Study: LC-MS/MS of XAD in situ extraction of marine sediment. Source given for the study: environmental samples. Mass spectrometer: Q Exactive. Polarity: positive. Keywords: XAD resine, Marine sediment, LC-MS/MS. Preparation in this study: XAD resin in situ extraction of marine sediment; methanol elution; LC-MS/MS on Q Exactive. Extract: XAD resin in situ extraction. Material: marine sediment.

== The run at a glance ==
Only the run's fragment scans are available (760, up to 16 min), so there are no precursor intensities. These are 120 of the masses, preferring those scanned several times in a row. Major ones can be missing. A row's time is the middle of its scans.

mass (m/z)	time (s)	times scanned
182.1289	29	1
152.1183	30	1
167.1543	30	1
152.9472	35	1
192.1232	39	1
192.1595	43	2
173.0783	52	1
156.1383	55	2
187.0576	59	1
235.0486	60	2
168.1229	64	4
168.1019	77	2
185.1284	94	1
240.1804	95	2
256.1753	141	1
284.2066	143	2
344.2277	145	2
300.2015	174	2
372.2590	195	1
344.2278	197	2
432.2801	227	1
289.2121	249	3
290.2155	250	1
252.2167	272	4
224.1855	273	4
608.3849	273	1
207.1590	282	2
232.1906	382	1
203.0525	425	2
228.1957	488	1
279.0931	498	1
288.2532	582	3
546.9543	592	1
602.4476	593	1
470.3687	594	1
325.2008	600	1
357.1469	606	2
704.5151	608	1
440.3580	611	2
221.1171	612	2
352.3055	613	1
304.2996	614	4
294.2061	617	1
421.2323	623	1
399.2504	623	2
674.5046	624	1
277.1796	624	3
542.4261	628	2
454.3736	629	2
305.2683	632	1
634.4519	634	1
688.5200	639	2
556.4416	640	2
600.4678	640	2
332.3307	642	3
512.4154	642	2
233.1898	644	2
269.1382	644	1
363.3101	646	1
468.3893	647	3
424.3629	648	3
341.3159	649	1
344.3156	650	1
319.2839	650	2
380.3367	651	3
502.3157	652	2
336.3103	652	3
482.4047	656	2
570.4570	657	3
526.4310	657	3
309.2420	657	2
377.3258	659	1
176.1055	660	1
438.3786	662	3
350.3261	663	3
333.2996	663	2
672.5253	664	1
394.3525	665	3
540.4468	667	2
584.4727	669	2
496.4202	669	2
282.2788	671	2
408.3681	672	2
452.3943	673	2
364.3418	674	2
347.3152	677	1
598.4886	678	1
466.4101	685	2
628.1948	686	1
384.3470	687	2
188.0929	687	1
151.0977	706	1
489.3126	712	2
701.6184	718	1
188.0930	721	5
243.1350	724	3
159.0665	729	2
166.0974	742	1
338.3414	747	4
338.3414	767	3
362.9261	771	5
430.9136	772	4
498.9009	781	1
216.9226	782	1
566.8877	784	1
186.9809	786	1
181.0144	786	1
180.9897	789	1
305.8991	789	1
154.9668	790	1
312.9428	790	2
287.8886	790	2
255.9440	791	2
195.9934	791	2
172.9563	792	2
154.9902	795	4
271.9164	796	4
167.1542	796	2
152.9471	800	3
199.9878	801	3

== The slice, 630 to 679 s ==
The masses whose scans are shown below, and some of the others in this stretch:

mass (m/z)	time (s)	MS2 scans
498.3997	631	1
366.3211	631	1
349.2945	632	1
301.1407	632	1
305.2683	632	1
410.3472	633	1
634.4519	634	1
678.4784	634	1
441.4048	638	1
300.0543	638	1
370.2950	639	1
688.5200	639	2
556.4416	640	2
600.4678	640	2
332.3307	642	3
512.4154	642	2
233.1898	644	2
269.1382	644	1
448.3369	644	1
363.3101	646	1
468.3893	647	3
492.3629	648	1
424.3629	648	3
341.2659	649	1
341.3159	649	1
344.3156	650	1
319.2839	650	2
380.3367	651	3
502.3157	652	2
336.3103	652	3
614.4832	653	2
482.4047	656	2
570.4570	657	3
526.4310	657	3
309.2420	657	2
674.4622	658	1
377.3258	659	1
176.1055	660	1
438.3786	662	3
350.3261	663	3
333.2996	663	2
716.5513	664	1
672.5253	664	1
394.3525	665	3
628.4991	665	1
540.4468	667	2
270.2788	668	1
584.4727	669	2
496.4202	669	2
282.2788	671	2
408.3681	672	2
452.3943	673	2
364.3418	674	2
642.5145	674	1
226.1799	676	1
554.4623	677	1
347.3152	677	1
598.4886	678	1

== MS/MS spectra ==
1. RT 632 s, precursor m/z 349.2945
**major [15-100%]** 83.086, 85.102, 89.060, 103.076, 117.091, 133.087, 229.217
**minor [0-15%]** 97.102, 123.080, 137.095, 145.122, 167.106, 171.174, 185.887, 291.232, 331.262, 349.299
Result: C19H41O5+; most likely C19H40O5 as [M+H]+. No structure assigned. Class: Organooxygen compounds.
Chance of each structure for C19H40O5 [M+H]+: CCCCCCCCCCOCCOCCOCCOCC(C)O (in silico) (8%); CCCCCCCCCCOCC(C)OCCOCCOCCO (in silico) (3%); CCCCCCCCCCOCCOCCOCCOCCCO (in silico) (3%); other (86%)
Peak assignments: m/z 349.299 precursor; m/z 229.217 C14H29O2+ (C5H12O3 lost); m/z 171.174 C11H23O+ (C8H18O4 lost); m/z 145.122 C8H17O2+; m/z 123.080 C8H11O+; m/z 117.091 C6H13O2+; m/z 103.076 C5H11O2+; m/z 97.102 C7H13+; m/z 85.102 C6H13+; m/z 83.086 C6H11+

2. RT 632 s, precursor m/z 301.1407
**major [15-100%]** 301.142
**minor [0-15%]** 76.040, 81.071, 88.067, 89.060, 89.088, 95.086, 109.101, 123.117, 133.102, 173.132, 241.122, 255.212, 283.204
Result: Tentative composition C16H22NaO4+.
Peak assignments: m/z 301.142 precursor; m/z 241.122 C16H17O2+; m/z 173.132 C13H17+ (C3H5NaO4 lost); m/z 133.102 C10H13+ (C6H9NaO4 lost); m/z 123.117 C9H15+ (C7H7NaO4 lost); m/z 109.101 C8H13+ (C8H9NaO4 lost); m/z 95.086 C7H11+; m/z 81.071 C6H9+

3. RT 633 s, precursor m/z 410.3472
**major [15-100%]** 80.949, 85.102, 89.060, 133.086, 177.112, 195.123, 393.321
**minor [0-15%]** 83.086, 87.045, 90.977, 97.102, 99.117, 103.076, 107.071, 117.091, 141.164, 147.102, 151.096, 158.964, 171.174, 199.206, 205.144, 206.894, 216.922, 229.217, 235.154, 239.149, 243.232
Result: [M+NH4]+ of C21H44O6; a weak lead is 2-[2-[2-[2-(2-undecoxyethoxy)ethoxy]ethoxy]ethoxy]ethanol, CCCCCCCCCCCOCCOCCOCCOCCOCCO or something close to it. Class: Organooxygen compounds.
Peak assignments: m/z 393.321 C21H45O6+ (NH3 lost); m/z 239.149 C10H23O6+ (C11H25N lost); m/z 199.206 C13H27O+; m/z 195.123 C8H19O5+; m/z 117.091 C6H13O2+; m/z 103.076 C5H11O2+; m/z 99.117 C7H15+; m/z 85.102 C6H13+

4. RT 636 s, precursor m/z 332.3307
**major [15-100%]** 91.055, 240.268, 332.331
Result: Benzyl-dimethyl-tetradecylammonium, CCCCCCCCCCCCCC[N+](C)(C)Cc1ccccc1 or a close isomer (C23H42N, [M]+). Class: Benzene and substituted derivatives.
Peak assignments: m/z 332.331 precursor; m/z 240.268 C16H34N+ (C7H8 lost); m/z 91.055 C7H7+

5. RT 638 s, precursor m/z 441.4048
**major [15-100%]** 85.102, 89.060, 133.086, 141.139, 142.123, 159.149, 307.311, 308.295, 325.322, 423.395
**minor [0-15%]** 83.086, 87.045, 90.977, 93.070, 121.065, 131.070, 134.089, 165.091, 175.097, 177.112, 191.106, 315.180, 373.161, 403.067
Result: [M+H]+ of C26H52N2O3; a weak lead is N-[2-(hexanoylamino)ethyl]-12-hydroxyoctadecanamide, CCCCCCC(O)CCCCCCCCCCC(=O)NCCNC(=O)CCCCC or something close to it. Class: Fatty Acyls.
Peak assignments: m/z 423.395 C26H51N2O2+ (H2O lost); m/z 325.322 C20H41N2O+ (C6H12O2 lost); m/z 165.091 C10H13O2+; m/z 159.149 C8H19N2O+; m/z 142.123 C8H16NO+; m/z 141.139 C8H17N2+; m/z 131.070 C6H11O3+; m/z 121.065 C8H9O+; m/z 87.045 C4H7O2+; m/z 85.102 C6H13+

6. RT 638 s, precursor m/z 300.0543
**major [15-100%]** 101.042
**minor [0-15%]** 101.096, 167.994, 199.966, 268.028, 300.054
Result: Losses from the precursor: CH4O to 268.028. Candidate ion formulas, none certain: C12H14NO6S+ 0.33.

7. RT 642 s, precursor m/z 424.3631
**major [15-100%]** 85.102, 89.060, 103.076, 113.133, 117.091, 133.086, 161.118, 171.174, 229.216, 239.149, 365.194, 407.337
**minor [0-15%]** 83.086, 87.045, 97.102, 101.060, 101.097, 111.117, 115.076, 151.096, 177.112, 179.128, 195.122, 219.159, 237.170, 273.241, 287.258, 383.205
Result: Likely Laureth-5, CCCCCCCCCCCCOCCOCCOCCOCCOCCO or a close isomer (C22H46O6, [M+NH4]+). Class: Organooxygen compounds.
Chance of each structure for C22H46O6 [M+NH4]+: Laureth-5, CCCCCCCCCCCCOCCOCCOCCOCCOCCO (25%); other (75%)
Peak assignments: m/z 407.337 C22H47O6+ (NH3 lost); m/z 239.149 C10H23O6+ (C12H27N lost); m/z 237.170 C11H25O5+ (C11H25NO lost); m/z 229.216 C14H29O2+; m/z 219.159 C11H23O4+; m/z 179.128 C8H19O4+; m/z 171.174 C11H23O+; m/z 161.118 C8H17O3+; m/z 151.096 C6H15O4+; m/z 117.091 C6H13O2+; m/z 115.076 C6H11O2+; m/z 113.133 C8H17+; m/z 111.117 C8H15+; m/z 103.076 C5H11O2+; m/z 101.097 C6H13O+; m/z 101.060 C5H9O2+; m/z 97.102 C7H13+; m/z 85.102 C6H13+; m/z 83.086 C6H11+

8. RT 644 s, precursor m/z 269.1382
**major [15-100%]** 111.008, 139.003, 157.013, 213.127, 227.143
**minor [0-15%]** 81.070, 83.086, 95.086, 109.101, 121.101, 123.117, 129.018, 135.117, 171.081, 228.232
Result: Tentative composition C14H21O5+.
Peak assignments: m/z 171.081 C12H11O+; m/z 157.013 C6H5O5+ (C8H16 lost); m/z 111.008 C5H3O3+ (C9H18O2 lost); m/z 95.086 C7H11+ (C7H10O5 lost)

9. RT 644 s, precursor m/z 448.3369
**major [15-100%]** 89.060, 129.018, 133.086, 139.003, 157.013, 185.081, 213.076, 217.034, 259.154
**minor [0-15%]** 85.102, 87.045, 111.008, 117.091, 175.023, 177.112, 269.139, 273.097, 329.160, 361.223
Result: Small ions: 133.086 C6H13O3+, 129.018 C5H5O4+, 89.060 C4H9O2+, 87.045 C4H7O2+, 85.102 C6H13+. Possible markers: 133.086 (polyethylene glycol unit), 89.060 (polyethylene glycol unit).

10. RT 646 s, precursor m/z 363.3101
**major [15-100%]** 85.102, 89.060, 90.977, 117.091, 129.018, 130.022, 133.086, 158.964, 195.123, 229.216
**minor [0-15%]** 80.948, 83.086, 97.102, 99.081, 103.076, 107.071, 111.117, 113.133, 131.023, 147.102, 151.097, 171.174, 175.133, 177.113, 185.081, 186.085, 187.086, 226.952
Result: Likely 3,6,9,12-Tetraoxatetracosan-1-ol, CCCCCCCCCCCCOCCOCCOCCOCCO or a close isomer (C20H42O5, [M+H]+). Class: Organooxygen compounds.
Chance of each structure for C20H42O5 [M+H]+: 3,6,9,12-Tetraoxatetracosan-1-ol, CCCCCCCCCCCCOCCOCCOCCOCCO (19%); 2-[2-[2-[2-(5-methylundecoxy)ethoxy]ethoxy]ethoxy]ethanol, CCCCCCC(C)CCCCOCCOCCOCCOCCO (14%); 2-[2-[2-[2-(2-methylundecoxy)ethoxy]ethoxy]ethoxy]ethanol, CCCCCCCCCC(C)COCCOCCOCCOCCO (3%); other (64%)
Peak assignments: m/z 229.216 C14H29O2+ (C6H14O3 lost); m/z 195.123 C8H19O5+ (C12H24 lost); m/z 171.174 C11H23O+ (C9H20O4 lost); m/z 151.097 C6H15O4+; m/z 147.102 C7H15O3+; m/z 117.091 C6H13O2+; m/z 113.133 C8H17+; m/z 111.117 C8H15+; m/z 107.071 C4H11O3+; m/z 103.076 C5H11O2+; m/z 99.081 C6H11O+; m/z 97.102 C7H13+; m/z 85.102 C6H13+; m/z 83.086 C6H11+

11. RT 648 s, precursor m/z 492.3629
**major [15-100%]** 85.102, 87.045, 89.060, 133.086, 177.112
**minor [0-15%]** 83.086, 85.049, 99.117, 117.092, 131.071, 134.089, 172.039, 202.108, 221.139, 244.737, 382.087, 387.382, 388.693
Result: Small ions: 133.086 C6H13O3+, 117.092 C6H13O2+, 89.060 C4H9O2+, 87.045 C4H7O2+, 85.102 C6H13+. Possible markers: 133.086 (polyethylene glycol unit), 89.060 (polyethylene glycol unit).

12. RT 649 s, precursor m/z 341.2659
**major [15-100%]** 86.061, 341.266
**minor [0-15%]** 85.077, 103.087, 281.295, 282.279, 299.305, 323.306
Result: Composition C18H38NaO4+; not identified further. Another ion of the same compound would help confirm this.

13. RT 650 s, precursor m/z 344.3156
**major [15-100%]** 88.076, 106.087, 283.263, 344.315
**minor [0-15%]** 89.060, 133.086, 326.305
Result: Likely N,N-bis(2-hydroxyethyl)hexadecanamide, CCCCCCCCCCCCCCCC(=O)N(CCO)CCO or a close isomer (C20H41NO3, [M+H]+).
Peak assignments: m/z 344.315 precursor; m/z 283.263 C18H35O2+ (C2H7NO lost); m/z 106.087 C4H12NO2+; m/z 88.076 C4H10NO+

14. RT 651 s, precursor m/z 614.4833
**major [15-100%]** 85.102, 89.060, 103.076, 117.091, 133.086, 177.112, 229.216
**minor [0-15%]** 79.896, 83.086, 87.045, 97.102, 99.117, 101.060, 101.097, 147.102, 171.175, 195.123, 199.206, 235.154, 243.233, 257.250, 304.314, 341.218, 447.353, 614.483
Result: C31H68NO10+; most likely C31H64O10 as [M+NH4]+. No structure assigned.
Chance of each structure for C31H64O10 [M+NH4]+: CCCCCCCCCCOCCOCCOCCOCCOCCOCCOCCOCCOCCOC(C)C (18%); other (82%)
Peak assignments: m/z 614.483 precursor; m/z 341.218 C15H33O8+; m/z 243.233 C15H31O2+; m/z 235.154 C11H23O5+; m/z 229.216 C14H29O2+; m/z 199.206 C13H27O+; m/z 195.123 C8H19O5+; m/z 177.112 C8H17O4+; m/z 171.175 C11H23O+; m/z 147.102 C7H15O3+; m/z 133.086 C6H13O3+; m/z 117.091 C6H13O2+; m/z 103.076 C5H11O2+; m/z 101.097 C6H13O+; m/z 101.060 C5H9O2+; m/z 99.117 C7H15+; m/z 97.102 C7H13+; m/z 89.060 C4H9O2+; m/z 87.045 C4H7O2+; m/z 85.102 C6H13+; m/z 83.086 C6H11+

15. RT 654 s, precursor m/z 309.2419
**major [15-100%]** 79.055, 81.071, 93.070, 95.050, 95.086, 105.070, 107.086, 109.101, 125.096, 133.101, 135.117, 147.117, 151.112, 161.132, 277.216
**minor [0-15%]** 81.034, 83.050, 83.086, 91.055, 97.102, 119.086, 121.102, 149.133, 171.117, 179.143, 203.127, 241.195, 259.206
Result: Probably FA 18:3;O methyl ester, C19H32O3, as [M+H]+.
Peak assignments: m/z 277.216 C18H29O2+ (CH4O lost); m/z 259.206 C18H27O+; m/z 241.195 C18H25+; m/z 179.143 C12H19O+ (C7H14O2 lost); m/z 161.132 C12H17+ (C7H16O3 lost); m/z 151.112 C10H15O+ (C9H18O2 lost); m/z 149.133 C11H17+ (C8H16O3 lost); m/z 147.117 C11H15+ (C8H18O3 lost); m/z 135.117 C10H15+ (C9H18O3 lost); m/z 133.101 C10H13+ (C9H20O3 lost); m/z 125.096 C8H13O+ (C11H20O2 lost); m/z 121.102 C9H13+ (C10H20O3 lost); m/z 119.086 C9H11+ (C10H22O3 lost); m/z 109.101 C8H13+; m/z 107.086 C8H11+; m/z 105.070 C8H9+; m/z 97.102 C7H13+; m/z 95.086 C7H11+; m/z 95.050 C6H7O+; m/z 93.070 C7H9+; m/z 91.055 C7H7+; m/z 83.086 C6H11+; m/z 83.050 C5H7O+; m/z 81.071 C6H9+; m/z 81.034 C5H5O+; m/z 79.055 C6H7+

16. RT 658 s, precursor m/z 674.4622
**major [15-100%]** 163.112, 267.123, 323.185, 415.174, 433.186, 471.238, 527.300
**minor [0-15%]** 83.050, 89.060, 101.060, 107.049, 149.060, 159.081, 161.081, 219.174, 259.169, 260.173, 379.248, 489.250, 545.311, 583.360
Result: [M+NH4]+ of C39H60O8, probably CC(C)(C)c1cc(CCC(=O)OCC(CO)(CO)COC(=O)CCc2cc(C(C)(C)C)c(O)c(C(C)(C)C)c2)cc(C(C)(C)C)c1O.

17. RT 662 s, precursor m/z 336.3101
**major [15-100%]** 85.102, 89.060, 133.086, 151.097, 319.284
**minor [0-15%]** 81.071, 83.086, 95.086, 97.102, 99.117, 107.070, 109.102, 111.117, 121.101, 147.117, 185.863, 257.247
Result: Likely Triethylene Glycol Monododecyl Ether, CCCCCCCCCCCCOCCOCCOCCO or a close isomer (C18H38O4, [M+NH4]+). Class: Organooxygen compounds.
Peak assignments: m/z 319.284 C18H39O4+ (NH3 lost); m/z 151.097 C6H15O4+ (C12H27N lost); m/z 121.101 C9H13+; m/z 107.070 C4H11O3+; m/z 97.102 C7H13+; m/z 95.086 C7H11+; m/z 85.102 C6H13+; m/z 83.086 C6H11+

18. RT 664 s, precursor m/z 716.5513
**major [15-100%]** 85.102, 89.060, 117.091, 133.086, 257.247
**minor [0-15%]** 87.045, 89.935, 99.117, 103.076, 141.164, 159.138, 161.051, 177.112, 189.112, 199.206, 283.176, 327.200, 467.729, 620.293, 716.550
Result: C36H78NO12+; most likely C36H74O12 as [M+NH4]+. No structure assigned. Class: Organooxygen compounds.
Chance of each structure for C36H74O12 [M+NH4]+: CCCCCCCCCCOCC(C)OCC(C)OCC(C)OCC(C)OCCOCCOCCOCCOCCOCCOCCO (in silico) (18%); other (82%)
Peak assignments: m/z 716.550 precursor; m/z 257.247 C16H33O2+; m/z 199.206 C13H27O+; m/z 177.112 C8H17O4+; m/z 141.164 C10H21+; m/z 133.086 C6H13O3+; m/z 117.091 C6H13O2+; m/z 99.117 C7H15+; m/z 89.060 C4H9O2+; m/z 87.045 C4H7O2+; m/z 85.102 C6H13+

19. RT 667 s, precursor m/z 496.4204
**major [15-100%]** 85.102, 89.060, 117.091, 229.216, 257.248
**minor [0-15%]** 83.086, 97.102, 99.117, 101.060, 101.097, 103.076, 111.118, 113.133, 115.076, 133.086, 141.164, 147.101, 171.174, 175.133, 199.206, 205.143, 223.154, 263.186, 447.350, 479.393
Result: Tentative composition C26H58NO7+. This spectrum alone may not be enough to confirm it.
Chance of each structure for C26H54O7 [M+NH4]+: CCCCCCCCOCC(C)OCC(C)OCC(C)OCC(C)OCC(C)OCC(C)O (in silico) (10%); CCCCCCCCOC(C)COC(C)COC(C)COC(C)COC(C)COC(C)CO (5%); other (85%)
Peak assignments: m/z 257.248 C16H33O2+; m/z 229.216 C14H29O2+; m/z 223.154 C10H23O5+; m/z 205.143 C10H21O4+; m/z 199.206 C13H27O+; m/z 175.133 C9H19O3+; m/z 171.174 C11H23O+; m/z 147.101 C7H15O3+; m/z 117.091 C6H13O2+; m/z 113.133 C8H17+; m/z 103.076 C5H11O2+; m/z 101.097 C6H13O+; m/z 99.117 C7H15+; m/z 97.102 C7H13+; m/z 85.102 C6H13+; m/z 83.086 C6H11+

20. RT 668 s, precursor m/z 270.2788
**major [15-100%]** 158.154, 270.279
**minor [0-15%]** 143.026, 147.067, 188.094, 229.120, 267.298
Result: Small ions: 158.154 C9H20NO+. Candidate ion formulas, none certain: C17H36NO+ 0.62. Top candidate: [M+H]+ of C17H35NO.

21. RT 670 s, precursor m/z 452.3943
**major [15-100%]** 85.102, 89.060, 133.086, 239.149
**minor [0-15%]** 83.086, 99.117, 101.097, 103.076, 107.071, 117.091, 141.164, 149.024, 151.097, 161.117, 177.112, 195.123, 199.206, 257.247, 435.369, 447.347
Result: [M+NH4]+ of C24H50O6; a weak lead is CCCCCCCCCCCCCCOCCOCCOCCOCCOCCO or something close to it. Class: Organooxygen compounds.
Peak assignments: m/z 435.369 C24H51O6+ (NH3 lost); m/z 239.149 C10H23O6+; m/z 199.206 C13H27O+; m/z 195.123 C8H19O5+; m/z 151.097 C6H15O4+; m/z 117.091 C6H13O2+; m/z 103.076 C5H11O2+; m/z 85.102 C6H13+

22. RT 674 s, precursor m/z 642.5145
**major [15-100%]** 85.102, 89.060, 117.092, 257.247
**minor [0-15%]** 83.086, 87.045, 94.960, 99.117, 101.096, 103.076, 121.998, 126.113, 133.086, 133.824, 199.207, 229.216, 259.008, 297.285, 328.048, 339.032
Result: C33H72NO10+; most likely C33H68O10 as [M+NH4]+. No structure assigned. Class: Organooxygen compounds.
Chance of each structure for C33H68O10 [M+NH4]+: CCCCCCCCCCOCC(C)OCC(C)OCC(C)OCC(C)OCC(C)OCCOCCOCCOCCO (in silico) (19%); other (81%)
Peak assignments: m/z 257.247 C16H33O2+; m/z 229.216 C14H29O2+; m/z 199.207 C13H27O+; m/z 133.086 C6H13O3+; m/z 117.092 C6H13O2+; m/z 103.076 C5H11O2+; m/z 101.096 C6H13O+; m/z 99.117 C7H15+; m/z 89.060 C4H9O2+; m/z 87.045 C4H7O2+; m/z 85.102 C6H13+; m/z 83.086 C6H11+

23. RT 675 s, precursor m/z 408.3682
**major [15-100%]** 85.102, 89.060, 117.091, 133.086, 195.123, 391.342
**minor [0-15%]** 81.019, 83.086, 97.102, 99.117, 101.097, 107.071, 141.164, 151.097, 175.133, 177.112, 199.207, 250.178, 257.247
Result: C22H50NO5+; most likely C22H46O5 as [M+NH4]+. No structure assigned. Class: Organooxygen compounds.
Chance of each structure for C22H46O5 [M+NH4]+: CCCCCCCCCCOCC(C)OCC(C)OCC(C)OCC(C)O (25%); 2-[2-[2-(2-tetradecoxyethoxy)ethoxy]ethoxy]ethanol, CCCCCCCCCCCCCCOCCOCCOCCOCCO (14%); 1-[2-[2-[2-(2-butoxyethoxy)ethoxy]ethoxy]ethoxy]decane, CCCCCCCCCCOCCOCCOCCOCCOCCCC (10%); other (51%)
Peak assignments: m/z 391.342 C22H47O5+ (NH3 lost); m/z 199.207 C13H27O+; m/z 195.123 C8H19O5+; m/z 151.097 C6H15O4+; m/z 117.091 C6H13O2+; m/z 107.071 C4H11O3+; m/z 99.117 C7H15+; m/z 85.102 C6H13+

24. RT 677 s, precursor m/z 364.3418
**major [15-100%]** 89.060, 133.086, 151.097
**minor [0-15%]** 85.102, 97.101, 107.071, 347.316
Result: [M+NH4]+ of C20H42O4; a weak lead is 2-[2-(2-tetradecoxyethoxy)ethoxy]ethanol, CCCCCCCCCCCCCCOCCOCCOCCO or something close to it. Class: Organooxygen compounds.
Peak assignments: m/z 151.097 C6H15O4+; m/z 107.071 C4H11O3+; m/z 85.102 C6H13+

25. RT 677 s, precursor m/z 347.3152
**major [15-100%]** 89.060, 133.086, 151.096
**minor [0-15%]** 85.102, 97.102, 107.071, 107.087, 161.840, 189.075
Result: Elutes with scan 24, and the two masses fit one molecule, C20H42O4, as [M+NH4]+ there and [M+H]+ here. Likely 2-[2-(2-tetradecoxyethoxy)ethoxy]ethanol, CCCCCCCCCCCCCCOCCOCCOCCO or a close isomer (C20H42O4, [M+H]+). Class: Organooxygen compounds.
Peak assignments: m/z 151.096 C6H15O4+ (C14H28 lost); m/z 107.087 C8H11+; m/z 107.071 C4H11O3+; m/z 97.102 C7H13+; m/z 85.102 C6H13+

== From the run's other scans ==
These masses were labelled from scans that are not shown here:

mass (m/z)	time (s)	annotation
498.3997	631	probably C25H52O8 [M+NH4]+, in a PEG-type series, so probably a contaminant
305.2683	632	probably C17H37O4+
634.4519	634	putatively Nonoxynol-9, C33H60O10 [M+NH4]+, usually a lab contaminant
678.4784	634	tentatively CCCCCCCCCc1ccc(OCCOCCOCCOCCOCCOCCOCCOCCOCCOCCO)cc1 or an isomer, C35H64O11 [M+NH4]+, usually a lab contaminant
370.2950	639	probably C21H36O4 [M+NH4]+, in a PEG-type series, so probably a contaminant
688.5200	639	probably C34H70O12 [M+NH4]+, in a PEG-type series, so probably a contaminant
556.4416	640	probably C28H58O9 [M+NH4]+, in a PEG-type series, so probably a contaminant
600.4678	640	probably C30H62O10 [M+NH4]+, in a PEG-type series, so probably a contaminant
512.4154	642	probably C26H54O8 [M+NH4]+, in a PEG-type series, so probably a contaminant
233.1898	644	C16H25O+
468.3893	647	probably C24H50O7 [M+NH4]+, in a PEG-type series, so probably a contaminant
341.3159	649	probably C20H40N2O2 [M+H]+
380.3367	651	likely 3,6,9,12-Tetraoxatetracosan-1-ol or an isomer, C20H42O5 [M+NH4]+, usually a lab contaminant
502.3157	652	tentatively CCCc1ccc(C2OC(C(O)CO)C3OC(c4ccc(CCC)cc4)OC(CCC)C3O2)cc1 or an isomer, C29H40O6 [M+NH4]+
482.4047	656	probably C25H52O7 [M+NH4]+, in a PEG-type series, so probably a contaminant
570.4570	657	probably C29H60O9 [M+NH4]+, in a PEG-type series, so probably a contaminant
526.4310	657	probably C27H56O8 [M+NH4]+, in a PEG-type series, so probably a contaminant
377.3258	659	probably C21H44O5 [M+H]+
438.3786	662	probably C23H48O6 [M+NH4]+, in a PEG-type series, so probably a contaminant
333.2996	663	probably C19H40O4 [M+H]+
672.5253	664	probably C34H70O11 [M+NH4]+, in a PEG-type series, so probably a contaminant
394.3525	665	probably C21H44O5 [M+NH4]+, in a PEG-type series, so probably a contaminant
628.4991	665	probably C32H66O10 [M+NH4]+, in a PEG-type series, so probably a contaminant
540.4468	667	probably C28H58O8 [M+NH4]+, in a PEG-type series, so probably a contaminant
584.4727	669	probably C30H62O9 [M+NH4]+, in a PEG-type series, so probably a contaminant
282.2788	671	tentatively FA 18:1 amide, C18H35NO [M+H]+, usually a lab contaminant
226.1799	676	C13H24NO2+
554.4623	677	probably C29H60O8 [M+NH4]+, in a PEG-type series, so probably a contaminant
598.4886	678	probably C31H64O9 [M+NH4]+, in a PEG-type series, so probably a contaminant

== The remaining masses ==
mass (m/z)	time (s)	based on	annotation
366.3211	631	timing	probably [M+NH4]+ of the molecule that gives 349.2945 (C19H40O5)
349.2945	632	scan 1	probably C19H40O5 [M+H]+
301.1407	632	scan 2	tentatively C16H22NaO4+
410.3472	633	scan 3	tentatively 2-[2-[2-[2-(2-undecoxyethoxy)ethoxy]ethoxy]ethoxy]ethanol or an isomer, C21H44O6 [M+NH4]+, usually a lab contaminant
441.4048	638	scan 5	tentatively N-[2-(hexanoylamino)ethyl]-12-hydroxyoctadecanamide or an isomer, C26H52N2O3 [M+H]+
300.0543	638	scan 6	unknown
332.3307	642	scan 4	Benzyl-dimethyl-tetradecylammonium or an isomer, C23H42N [M]+, usually a lab contaminant
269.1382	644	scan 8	tentatively C14H21O5+
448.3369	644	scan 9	unknown
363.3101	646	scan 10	likely 3,6,9,12-Tetraoxatetracosan-1-ol or an isomer, C20H42O5 [M+H]+, usually a lab contaminant
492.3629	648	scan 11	unknown
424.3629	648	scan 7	likely Laureth-5 or an isomer, C22H46O6 [M+NH4]+, usually a lab contaminant
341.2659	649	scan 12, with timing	probably [M+Na]+ of the molecule that gives 336.3103 (likely Triethylene Glycol Monododecyl Ether or an isomer), usually a lab contaminant
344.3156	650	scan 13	likely N,N-bis(2-hydroxyethyl)hexadecanamide or an isomer, C20H41NO3 [M+H]+, usually a lab contaminant
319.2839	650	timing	probably [M+H]+ of the molecule that gives 336.3103 (likely Triethylene Glycol Monododecyl Ether or an isomer), usually a lab contaminant
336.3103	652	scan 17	likely Triethylene Glycol Monododecyl Ether or an isomer, C18H38O4 [M+NH4]+, usually a lab contaminant
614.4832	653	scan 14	probably C31H64O10 [M+NH4]+
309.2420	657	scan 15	likely FA 18:3;O methyl ester, C19H32O3 [M+H]+
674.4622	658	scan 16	likely CC(C)(C)c1cc(CCC(=O)OCC(CO)(CO)COC(=O)CCc2cc(C(C)(C)C)c(O)c(C(C)(C)C)c2)cc(C(C)(C)C)c1O, C39H60O8 [M+NH4]+, usually a lab contaminant
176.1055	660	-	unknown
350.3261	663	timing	probably [M+NH4]+ of the molecule that gives 333.2996 (C19H40O4)
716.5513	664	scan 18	probably C36H74O12 [M+NH4]+, in a PEG-type series, so probably a contaminant
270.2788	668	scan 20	unknown
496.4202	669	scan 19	tentatively C26H58NO7+, in a PEG-type series, so probably a contaminant
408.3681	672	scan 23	probably C22H46O5 [M+NH4]+, in a PEG-type series, so probably a contaminant
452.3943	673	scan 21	tentatively CCCCCCCCCCCCCCOCCOCCOCCOCCOCCO or an isomer, C24H50O6 [M+NH4]+, usually a lab contaminant
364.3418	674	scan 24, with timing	probably [M+NH4]+ of the molecule that gives 347.3152 (likely 2-[2-(2-tetradecoxyethoxy)ethoxy]ethanol or an isomer), usually a lab contaminant
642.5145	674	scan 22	probably C33H68O10 [M+NH4]+, in a PEG-type series, so probably a contaminant
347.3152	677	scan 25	likely 2-[2-(2-tetradecoxyethoxy)ethoxy]ethanol or an isomer, C20H42O4 [M+H]+, usually a lab contaminant

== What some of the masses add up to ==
- At 632 s, 2 masses probably come from one molecule, C19H40O5: 349.2945 [M+H]+ and 366.3211 [M+NH4]+.
- At 652 s, 3 masses probably come from one molecule, likely Triethylene Glycol Monododecyl Ether or an isomer (C18H38O4), usually a lab contaminant: 336.3103 [M+NH4]+, 319.2839 [M+H]+ and 341.2659 [M+Na]+.
- At 663 s, 2 masses probably come from one molecule, C19H40O4: 333.2996 [M+H]+ and 350.3261 [M+NH4]+.
- At 677 s, 2 masses probably come from one molecule, likely 2-[2-(2-tetradecoxyethoxy)ethoxy]ethanol or an isomer (C20H42O4), usually a lab contaminant: 347.3152 [M+H]+ and 364.3418 [M+NH4]+.